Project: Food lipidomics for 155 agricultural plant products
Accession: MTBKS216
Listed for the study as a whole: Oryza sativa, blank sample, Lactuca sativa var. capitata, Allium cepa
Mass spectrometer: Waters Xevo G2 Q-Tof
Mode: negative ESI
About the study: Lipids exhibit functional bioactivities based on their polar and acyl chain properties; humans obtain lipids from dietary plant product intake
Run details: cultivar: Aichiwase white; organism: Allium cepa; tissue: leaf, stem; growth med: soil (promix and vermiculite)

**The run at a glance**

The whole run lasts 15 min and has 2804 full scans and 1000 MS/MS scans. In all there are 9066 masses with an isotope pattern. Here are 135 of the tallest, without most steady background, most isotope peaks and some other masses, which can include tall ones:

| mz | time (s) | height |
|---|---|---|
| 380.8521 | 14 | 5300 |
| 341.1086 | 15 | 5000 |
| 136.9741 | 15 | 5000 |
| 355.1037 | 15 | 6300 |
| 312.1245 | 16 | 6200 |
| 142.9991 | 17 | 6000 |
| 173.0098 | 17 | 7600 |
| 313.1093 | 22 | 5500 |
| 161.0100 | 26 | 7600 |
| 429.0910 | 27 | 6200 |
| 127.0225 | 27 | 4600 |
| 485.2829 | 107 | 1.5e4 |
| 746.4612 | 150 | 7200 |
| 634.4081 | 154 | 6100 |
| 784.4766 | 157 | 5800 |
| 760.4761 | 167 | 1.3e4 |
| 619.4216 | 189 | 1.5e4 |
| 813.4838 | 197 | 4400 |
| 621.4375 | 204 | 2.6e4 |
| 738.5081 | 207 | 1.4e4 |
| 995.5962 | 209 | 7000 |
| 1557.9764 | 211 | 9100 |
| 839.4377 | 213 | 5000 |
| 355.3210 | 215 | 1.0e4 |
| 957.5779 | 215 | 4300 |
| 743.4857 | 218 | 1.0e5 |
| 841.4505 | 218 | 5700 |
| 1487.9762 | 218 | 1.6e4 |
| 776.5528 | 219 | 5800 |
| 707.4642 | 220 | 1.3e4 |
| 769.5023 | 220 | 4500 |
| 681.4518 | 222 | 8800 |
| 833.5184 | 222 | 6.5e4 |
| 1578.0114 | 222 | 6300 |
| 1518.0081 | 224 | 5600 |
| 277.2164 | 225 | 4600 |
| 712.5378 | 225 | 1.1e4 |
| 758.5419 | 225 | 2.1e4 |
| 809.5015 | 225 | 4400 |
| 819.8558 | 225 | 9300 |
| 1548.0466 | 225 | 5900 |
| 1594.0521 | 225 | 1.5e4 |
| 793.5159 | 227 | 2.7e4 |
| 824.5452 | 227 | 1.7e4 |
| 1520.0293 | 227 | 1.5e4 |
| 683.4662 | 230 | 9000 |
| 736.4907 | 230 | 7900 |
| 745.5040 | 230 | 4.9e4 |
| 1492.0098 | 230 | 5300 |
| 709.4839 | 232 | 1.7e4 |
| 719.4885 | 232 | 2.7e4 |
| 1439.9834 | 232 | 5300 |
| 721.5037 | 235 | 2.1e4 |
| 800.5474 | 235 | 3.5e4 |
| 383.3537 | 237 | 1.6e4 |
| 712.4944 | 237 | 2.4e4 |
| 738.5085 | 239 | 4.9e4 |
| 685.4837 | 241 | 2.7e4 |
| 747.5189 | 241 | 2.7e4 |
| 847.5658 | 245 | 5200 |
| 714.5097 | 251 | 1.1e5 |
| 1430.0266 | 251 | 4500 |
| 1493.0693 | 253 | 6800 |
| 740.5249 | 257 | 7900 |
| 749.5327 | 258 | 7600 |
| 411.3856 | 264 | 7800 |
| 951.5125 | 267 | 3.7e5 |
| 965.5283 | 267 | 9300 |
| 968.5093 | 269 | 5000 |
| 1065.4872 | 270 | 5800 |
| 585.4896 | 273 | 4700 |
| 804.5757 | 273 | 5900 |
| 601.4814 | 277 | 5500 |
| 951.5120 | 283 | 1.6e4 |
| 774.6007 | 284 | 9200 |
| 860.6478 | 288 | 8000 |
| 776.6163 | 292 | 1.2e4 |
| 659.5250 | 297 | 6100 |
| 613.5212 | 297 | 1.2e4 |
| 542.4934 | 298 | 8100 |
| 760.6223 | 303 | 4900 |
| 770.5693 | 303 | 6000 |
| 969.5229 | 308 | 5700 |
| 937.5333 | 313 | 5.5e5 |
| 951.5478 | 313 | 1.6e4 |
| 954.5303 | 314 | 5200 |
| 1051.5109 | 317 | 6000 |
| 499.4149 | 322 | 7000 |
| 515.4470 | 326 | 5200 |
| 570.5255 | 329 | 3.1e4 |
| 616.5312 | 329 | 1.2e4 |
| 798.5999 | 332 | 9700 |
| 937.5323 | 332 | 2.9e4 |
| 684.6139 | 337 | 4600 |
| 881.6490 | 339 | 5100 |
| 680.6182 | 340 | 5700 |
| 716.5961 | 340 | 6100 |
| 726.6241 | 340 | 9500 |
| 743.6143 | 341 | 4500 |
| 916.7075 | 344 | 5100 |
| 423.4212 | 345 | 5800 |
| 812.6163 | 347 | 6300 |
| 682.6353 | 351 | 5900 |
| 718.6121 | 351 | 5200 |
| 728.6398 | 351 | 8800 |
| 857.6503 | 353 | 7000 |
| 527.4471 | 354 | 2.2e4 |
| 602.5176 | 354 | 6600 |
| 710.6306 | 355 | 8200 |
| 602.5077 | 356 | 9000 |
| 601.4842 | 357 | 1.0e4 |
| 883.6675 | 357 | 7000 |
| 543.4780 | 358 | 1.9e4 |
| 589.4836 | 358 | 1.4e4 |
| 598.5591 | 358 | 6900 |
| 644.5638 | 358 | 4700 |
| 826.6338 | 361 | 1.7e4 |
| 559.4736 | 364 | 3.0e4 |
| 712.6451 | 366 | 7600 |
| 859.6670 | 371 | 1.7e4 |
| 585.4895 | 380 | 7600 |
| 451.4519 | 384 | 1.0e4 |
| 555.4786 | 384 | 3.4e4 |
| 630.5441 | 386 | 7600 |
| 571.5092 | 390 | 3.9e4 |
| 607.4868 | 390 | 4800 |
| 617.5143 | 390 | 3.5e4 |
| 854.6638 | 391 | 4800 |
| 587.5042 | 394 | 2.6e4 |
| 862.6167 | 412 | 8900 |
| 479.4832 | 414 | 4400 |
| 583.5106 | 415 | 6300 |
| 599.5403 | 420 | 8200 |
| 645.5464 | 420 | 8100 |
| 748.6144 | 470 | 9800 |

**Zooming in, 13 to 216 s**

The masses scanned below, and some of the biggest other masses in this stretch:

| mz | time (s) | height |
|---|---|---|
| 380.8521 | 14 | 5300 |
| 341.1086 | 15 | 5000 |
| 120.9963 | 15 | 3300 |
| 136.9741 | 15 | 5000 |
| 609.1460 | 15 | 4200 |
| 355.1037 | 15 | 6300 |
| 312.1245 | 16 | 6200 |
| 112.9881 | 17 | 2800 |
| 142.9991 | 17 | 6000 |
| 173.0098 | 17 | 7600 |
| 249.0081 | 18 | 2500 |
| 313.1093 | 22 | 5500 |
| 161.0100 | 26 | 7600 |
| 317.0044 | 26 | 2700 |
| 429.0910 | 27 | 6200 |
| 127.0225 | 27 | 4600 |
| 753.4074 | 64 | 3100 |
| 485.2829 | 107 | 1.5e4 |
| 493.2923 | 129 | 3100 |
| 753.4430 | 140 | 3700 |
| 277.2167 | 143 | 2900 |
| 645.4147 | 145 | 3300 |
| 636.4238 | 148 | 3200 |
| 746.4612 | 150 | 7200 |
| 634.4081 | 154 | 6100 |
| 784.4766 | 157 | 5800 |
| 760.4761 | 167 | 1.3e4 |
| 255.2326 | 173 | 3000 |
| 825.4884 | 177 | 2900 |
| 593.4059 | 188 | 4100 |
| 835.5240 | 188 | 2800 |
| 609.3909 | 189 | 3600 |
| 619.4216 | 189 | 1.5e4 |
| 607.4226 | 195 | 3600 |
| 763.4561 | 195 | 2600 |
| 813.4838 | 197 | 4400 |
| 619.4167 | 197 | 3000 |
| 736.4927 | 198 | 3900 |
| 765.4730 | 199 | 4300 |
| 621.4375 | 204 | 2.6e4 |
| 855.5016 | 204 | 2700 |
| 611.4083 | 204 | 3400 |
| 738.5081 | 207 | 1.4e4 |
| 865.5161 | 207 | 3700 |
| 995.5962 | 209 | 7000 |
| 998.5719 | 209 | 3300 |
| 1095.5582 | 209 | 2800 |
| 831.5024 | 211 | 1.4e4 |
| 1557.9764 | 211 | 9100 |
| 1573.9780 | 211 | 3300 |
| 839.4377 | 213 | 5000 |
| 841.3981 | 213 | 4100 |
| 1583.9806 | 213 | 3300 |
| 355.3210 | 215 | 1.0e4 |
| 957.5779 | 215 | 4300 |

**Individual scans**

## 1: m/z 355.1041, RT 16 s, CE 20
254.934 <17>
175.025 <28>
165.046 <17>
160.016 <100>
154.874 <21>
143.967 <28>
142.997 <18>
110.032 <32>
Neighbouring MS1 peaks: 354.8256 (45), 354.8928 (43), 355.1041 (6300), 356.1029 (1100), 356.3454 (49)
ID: The ion is C16H19O9-. This scan alone may not settle the call.

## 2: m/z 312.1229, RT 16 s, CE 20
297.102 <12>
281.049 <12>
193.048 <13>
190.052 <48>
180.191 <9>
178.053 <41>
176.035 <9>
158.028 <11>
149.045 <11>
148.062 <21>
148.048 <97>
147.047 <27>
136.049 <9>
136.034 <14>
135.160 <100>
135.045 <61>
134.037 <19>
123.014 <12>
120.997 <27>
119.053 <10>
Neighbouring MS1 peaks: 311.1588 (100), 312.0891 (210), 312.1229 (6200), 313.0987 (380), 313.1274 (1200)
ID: The ion is C18H18NO4-. Some main peaks are unassigned, so the spectrum may be mixed.

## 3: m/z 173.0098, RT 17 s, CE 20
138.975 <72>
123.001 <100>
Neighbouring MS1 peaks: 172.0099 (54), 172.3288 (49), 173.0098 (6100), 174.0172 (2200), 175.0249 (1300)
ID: Ion formula probably C6H5O6-. This scan alone may not settle the call. Some main peaks are unassigned, so the spectrum may be mixed.

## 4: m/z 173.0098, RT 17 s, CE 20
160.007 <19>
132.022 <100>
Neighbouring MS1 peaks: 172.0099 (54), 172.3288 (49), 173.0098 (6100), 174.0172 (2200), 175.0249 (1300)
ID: Ion formula probably C6H5O6-. This scan alone may not settle the call. Some main peaks are unassigned, so the spectrum may be mixed.

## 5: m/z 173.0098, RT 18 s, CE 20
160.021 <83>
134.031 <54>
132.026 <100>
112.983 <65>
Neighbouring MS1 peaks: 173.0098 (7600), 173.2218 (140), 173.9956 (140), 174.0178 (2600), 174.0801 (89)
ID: Ion formula probably C6H5O6-. Some main peaks are unassigned, so the spectrum may be mixed.

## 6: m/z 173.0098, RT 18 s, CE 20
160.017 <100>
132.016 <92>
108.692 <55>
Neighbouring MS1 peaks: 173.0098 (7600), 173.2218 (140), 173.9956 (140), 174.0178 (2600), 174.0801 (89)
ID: The ion is C6H5O6-. This scan alone may not settle the call. Some main peaks are unassigned, so the spectrum may be mixed.

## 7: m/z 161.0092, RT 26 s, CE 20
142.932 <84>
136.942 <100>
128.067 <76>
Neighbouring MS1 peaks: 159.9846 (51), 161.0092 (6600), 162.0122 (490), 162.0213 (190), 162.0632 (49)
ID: Ion formula probably C5H5O6-. Another ion of the same compound would help confirm this. Some main peaks are unassigned, so the spectrum may be mixed.

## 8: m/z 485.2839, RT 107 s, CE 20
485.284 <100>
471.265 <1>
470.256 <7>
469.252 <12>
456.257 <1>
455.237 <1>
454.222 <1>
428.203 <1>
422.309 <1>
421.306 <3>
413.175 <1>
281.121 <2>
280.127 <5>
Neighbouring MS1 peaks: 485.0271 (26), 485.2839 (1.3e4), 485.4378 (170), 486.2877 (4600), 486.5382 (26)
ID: [M-H]- of C29H43O4P; best candidate, uncertain: CC(C)(C)c1cc2c(c(C(C)(C)C)c1)OP(=O)(O)Oc1c(cc(C(C)(C)C)cc1C(C)(C)C)C2. This scan alone may not settle the call. Estimated probability 0.58.
Fragment ions: 455.237 = C27H36O4P- (loss of C2H6) | 469.252 = C28H38O4P- (loss of CH4) | 471.265 = C28H40O4P- (loss of CH2) | 485.284 = C29H42O4P- precursor
Structure candidates for C29H43O4P [M-H]-, most likely first: 58% CC(C)(C)c1cc2c(c(C(C)(C)C)c1)OP(=O)(O)Oc1c(cc(C(C)(C)C)cc1C(C)(C)C)C2 | 42% not listed

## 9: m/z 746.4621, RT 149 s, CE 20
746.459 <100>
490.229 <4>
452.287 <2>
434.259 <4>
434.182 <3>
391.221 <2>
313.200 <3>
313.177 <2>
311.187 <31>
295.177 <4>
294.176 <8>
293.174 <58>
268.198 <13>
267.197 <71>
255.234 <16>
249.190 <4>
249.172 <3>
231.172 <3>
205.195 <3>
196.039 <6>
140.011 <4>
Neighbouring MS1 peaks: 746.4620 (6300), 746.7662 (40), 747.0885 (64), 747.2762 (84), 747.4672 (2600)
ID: Ion formula probably C38H69NO11P-.
Fragment ions: 140.011 = C2H7NO4P- | 255.234 = C16H31O2- | 267.197 = C16H27O3- | 293.174 = C17H25O4- | 311.187 = C17H27O5- | 434.182 = C15H33NO11P- | 746.459 = C38H69NO11P- precursor

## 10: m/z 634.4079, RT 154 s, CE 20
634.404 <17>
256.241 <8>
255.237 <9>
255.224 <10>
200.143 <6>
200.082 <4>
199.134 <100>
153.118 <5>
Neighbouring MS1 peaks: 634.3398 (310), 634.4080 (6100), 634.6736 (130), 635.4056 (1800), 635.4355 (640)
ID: A weak lead: PE 27:1;O, C32H62NO9P, [M-H]-. Estimated probability 0.70.
Fragment ions: 199.134 = C11H19O3- | 634.404 = C32H61NO9P- precursor

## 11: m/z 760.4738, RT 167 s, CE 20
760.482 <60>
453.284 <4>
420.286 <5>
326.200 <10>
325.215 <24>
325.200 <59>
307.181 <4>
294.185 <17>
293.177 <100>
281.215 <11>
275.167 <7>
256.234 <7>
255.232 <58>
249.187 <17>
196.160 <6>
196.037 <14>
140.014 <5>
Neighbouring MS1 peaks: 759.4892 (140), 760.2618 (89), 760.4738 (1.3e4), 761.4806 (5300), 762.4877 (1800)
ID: C39H71NO11P-; most likely C39H72NO11P as [M-H]-. No structure assigned. Estimated probability 0.94.
Fragment ions: 196.037 = C5H11NO5P- | 249.187 = C16H25O2- | 255.232 = C16H31O2- | 275.167 = C17H23O3- | 293.177 = C17H25O4- | 325.200 = C18H29O5- | 326.200 = C17H28NO5- | 420.286 = C21H43NO5P- | 453.284 = C25H41O7- | 760.482 = C39H71NO11P- precursor

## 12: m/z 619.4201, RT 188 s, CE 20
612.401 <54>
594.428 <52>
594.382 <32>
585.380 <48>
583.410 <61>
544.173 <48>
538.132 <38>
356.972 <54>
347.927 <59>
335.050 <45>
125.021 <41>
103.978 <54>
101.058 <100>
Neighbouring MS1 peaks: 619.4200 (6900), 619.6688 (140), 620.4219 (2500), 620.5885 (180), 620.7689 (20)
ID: The ion is C36H59O8-. This scan alone may not settle the call. Some main peaks are unassigned, so the spectrum may be mixed.

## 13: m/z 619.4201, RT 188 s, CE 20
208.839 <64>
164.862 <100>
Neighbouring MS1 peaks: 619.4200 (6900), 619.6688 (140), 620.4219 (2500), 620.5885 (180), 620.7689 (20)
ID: The ion is C36H59O8-. This scan alone may not settle the call. Some main peaks are unassigned, so the spectrum may be mixed.

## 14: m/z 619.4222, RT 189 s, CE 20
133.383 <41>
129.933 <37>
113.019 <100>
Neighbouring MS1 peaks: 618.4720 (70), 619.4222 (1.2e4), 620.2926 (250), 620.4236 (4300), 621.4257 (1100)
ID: The ion is C36H59O8-. This scan alone may not settle the call. Some main peaks are unassigned, so the spectrum may be mixed.

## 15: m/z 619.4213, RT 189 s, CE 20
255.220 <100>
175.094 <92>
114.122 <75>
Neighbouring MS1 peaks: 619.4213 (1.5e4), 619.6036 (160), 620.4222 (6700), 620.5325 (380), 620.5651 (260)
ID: Ion formula probably C36H59O8-. This scan alone may not settle the call. Some main peaks are unassigned, so the spectrum may be mixed.

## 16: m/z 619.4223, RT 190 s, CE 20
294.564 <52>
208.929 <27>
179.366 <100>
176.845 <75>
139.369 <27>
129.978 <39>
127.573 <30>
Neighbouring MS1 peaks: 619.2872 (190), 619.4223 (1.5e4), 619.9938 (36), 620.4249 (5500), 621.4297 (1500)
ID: Ion formula probably C36H59O8-. This scan alone may not settle the call. Some main peaks are unassigned, so the spectrum may be mixed.

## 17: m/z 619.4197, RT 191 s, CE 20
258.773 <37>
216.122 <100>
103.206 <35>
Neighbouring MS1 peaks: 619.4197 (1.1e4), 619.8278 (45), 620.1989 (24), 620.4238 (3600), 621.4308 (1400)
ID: Ion formula probably C36H59O8-. This scan alone may not settle the call. Some main peaks are unassigned, so the spectrum may be mixed.

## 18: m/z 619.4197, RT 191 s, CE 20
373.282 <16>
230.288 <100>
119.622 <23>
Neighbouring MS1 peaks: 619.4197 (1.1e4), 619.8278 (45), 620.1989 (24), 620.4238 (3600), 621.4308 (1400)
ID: Ion formula probably C36H59O8-. This scan alone may not settle the call. Some main peaks are unassigned, so the spectrum may be mixed.

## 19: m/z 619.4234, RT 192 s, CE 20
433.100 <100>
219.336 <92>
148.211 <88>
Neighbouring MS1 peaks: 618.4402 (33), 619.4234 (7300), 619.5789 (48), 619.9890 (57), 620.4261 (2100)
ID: Ion formula probably C36H59O8-. This scan alone may not settle the call. Some main peaks are unassigned, so the spectrum may be mixed.

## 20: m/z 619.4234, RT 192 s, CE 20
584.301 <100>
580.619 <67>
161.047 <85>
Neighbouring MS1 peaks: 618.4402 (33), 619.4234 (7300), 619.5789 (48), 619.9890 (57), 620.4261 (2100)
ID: Ion formula probably C36H59O8-. This scan alone may not settle the call. Some main peaks are unassigned, so the spectrum may be mixed.

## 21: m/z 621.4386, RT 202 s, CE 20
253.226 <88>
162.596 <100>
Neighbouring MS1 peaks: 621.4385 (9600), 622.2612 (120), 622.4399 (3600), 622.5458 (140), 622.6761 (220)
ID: The ion is C36H61O8-. This scan alone may not settle the call. Some main peaks are unassigned, so the spectrum may be mixed.

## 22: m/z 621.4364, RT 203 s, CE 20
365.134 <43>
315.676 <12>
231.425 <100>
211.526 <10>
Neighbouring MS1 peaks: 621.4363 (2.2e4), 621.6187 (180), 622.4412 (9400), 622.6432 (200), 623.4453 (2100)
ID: Ion formula probably C36H61O8-. This scan alone may not settle the call. Some main peaks are unassigned, so the spectrum may be mixed.

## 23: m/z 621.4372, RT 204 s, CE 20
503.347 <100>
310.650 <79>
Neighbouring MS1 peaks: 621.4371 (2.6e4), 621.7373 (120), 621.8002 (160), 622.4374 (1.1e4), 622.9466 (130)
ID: Ion formula probably C36H61O8-. This scan alone may not settle the call. Some main peaks are unassigned, so the spectrum may be mixed.

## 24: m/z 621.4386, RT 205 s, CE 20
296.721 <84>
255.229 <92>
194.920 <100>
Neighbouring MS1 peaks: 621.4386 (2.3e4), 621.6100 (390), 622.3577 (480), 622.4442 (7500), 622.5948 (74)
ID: Ion formula probably C36H61O8-. This scan alone may not settle the call. Some main peaks are unassigned, so the spectrum may be mixed.

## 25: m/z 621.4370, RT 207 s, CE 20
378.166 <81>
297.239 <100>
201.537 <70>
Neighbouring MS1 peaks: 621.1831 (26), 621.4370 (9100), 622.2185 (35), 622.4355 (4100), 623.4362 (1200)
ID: The ion is C36H61O8-. This scan alone may not settle the call. Some main peaks are unassigned, so the spectrum may be mixed.

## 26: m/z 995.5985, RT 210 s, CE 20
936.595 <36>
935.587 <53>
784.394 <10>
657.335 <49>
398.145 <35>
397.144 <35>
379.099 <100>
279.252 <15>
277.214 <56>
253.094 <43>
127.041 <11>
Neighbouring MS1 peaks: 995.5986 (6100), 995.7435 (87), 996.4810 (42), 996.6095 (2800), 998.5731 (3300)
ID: Probably PI 42:7, C51H85O13P, as [M+CH3COO]-. This scan alone may not settle the call. Estimated probability 0.73.
Fragment ions: 127.041 = C6H7O3- | 253.094 = C9H17O8-

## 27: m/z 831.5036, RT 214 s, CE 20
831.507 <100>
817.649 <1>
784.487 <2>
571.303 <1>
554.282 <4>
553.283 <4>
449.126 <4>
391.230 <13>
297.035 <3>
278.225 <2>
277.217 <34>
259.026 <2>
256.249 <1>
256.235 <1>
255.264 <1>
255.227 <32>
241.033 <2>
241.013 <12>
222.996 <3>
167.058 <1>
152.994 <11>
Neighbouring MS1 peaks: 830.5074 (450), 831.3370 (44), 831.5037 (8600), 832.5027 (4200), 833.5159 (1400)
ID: C43H76O13P-; most likely C43H77O13P as [M-H]-. No structure assigned. Estimated probability 0.97.
Fragment ions: 259.026 = C13H7O6- | 277.217 = C18H29O2- | 571.303 = C29H48O9P- | 831.507 = C43H76O13P- precursor

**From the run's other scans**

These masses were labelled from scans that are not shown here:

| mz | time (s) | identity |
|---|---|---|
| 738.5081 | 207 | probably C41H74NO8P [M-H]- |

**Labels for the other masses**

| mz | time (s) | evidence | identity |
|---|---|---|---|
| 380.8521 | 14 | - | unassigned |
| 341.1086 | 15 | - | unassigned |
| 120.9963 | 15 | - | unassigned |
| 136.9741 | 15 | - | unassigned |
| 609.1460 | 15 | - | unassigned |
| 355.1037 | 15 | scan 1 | probably C16H19O9- |
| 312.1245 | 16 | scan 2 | probably C18H18NO4- (the spectrum may be mixed) |
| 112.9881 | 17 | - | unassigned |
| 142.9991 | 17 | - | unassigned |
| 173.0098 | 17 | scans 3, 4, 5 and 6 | tentatively C6H5O6- (the spectrum may be mixed) |
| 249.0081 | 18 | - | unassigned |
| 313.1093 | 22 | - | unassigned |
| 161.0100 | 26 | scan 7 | tentatively C5H5O6- (the spectrum may be mixed) |
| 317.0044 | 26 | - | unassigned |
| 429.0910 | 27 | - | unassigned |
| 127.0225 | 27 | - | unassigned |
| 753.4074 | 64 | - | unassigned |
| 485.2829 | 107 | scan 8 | tentatively CC(C)(C)c1cc2c(c(C(C)(C)C)c1)OP(=O)(O)Oc1c(cc(C(C)(C)C)cc1C(C)(C)C)C2, C29H43O4P [M-H]-, usually a lab contaminant |
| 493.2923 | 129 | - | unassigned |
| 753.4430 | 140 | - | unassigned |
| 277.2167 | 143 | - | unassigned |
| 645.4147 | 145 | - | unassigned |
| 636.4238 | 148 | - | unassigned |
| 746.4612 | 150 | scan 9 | tentatively C38H69NO11P- |
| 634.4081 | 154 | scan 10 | tentatively PE 27:1;O, C32H62NO9P [M-H]- |
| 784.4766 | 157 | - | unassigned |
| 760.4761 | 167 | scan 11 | probably C39H72NO11P [M-H]- |
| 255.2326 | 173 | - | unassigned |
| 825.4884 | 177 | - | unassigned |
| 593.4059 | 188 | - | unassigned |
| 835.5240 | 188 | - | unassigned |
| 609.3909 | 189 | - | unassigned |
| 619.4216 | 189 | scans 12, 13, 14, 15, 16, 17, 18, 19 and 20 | probably C36H59O8- (the spectrum may be mixed) |
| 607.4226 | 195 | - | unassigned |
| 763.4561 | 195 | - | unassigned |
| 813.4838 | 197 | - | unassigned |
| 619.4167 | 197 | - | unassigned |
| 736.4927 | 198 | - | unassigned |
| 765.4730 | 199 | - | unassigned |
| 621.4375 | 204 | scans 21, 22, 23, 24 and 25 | probably C36H61O8- (the spectrum may be mixed) |
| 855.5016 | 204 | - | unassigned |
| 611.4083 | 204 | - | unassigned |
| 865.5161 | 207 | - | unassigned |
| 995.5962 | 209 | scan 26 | likely PI 42:7, C51H85O13P [M+CH3COO]- |
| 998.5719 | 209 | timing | probably [M+NO3]- of the molecule that gives 995.5962 (likely PI 42:7) |
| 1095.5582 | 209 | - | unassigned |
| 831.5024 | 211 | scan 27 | probably C43H77O13P [M-H]- |
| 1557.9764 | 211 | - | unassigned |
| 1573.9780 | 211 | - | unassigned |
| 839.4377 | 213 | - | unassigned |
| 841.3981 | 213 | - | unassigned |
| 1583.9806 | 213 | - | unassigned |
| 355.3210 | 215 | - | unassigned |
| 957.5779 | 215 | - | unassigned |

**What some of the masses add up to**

- At 209 s, 2 masses probably come from one molecule, likely PI 42:7 (C51H85O13P): 995.5962 [M+CH3COO]- and 998.5719 [M+NO3]-.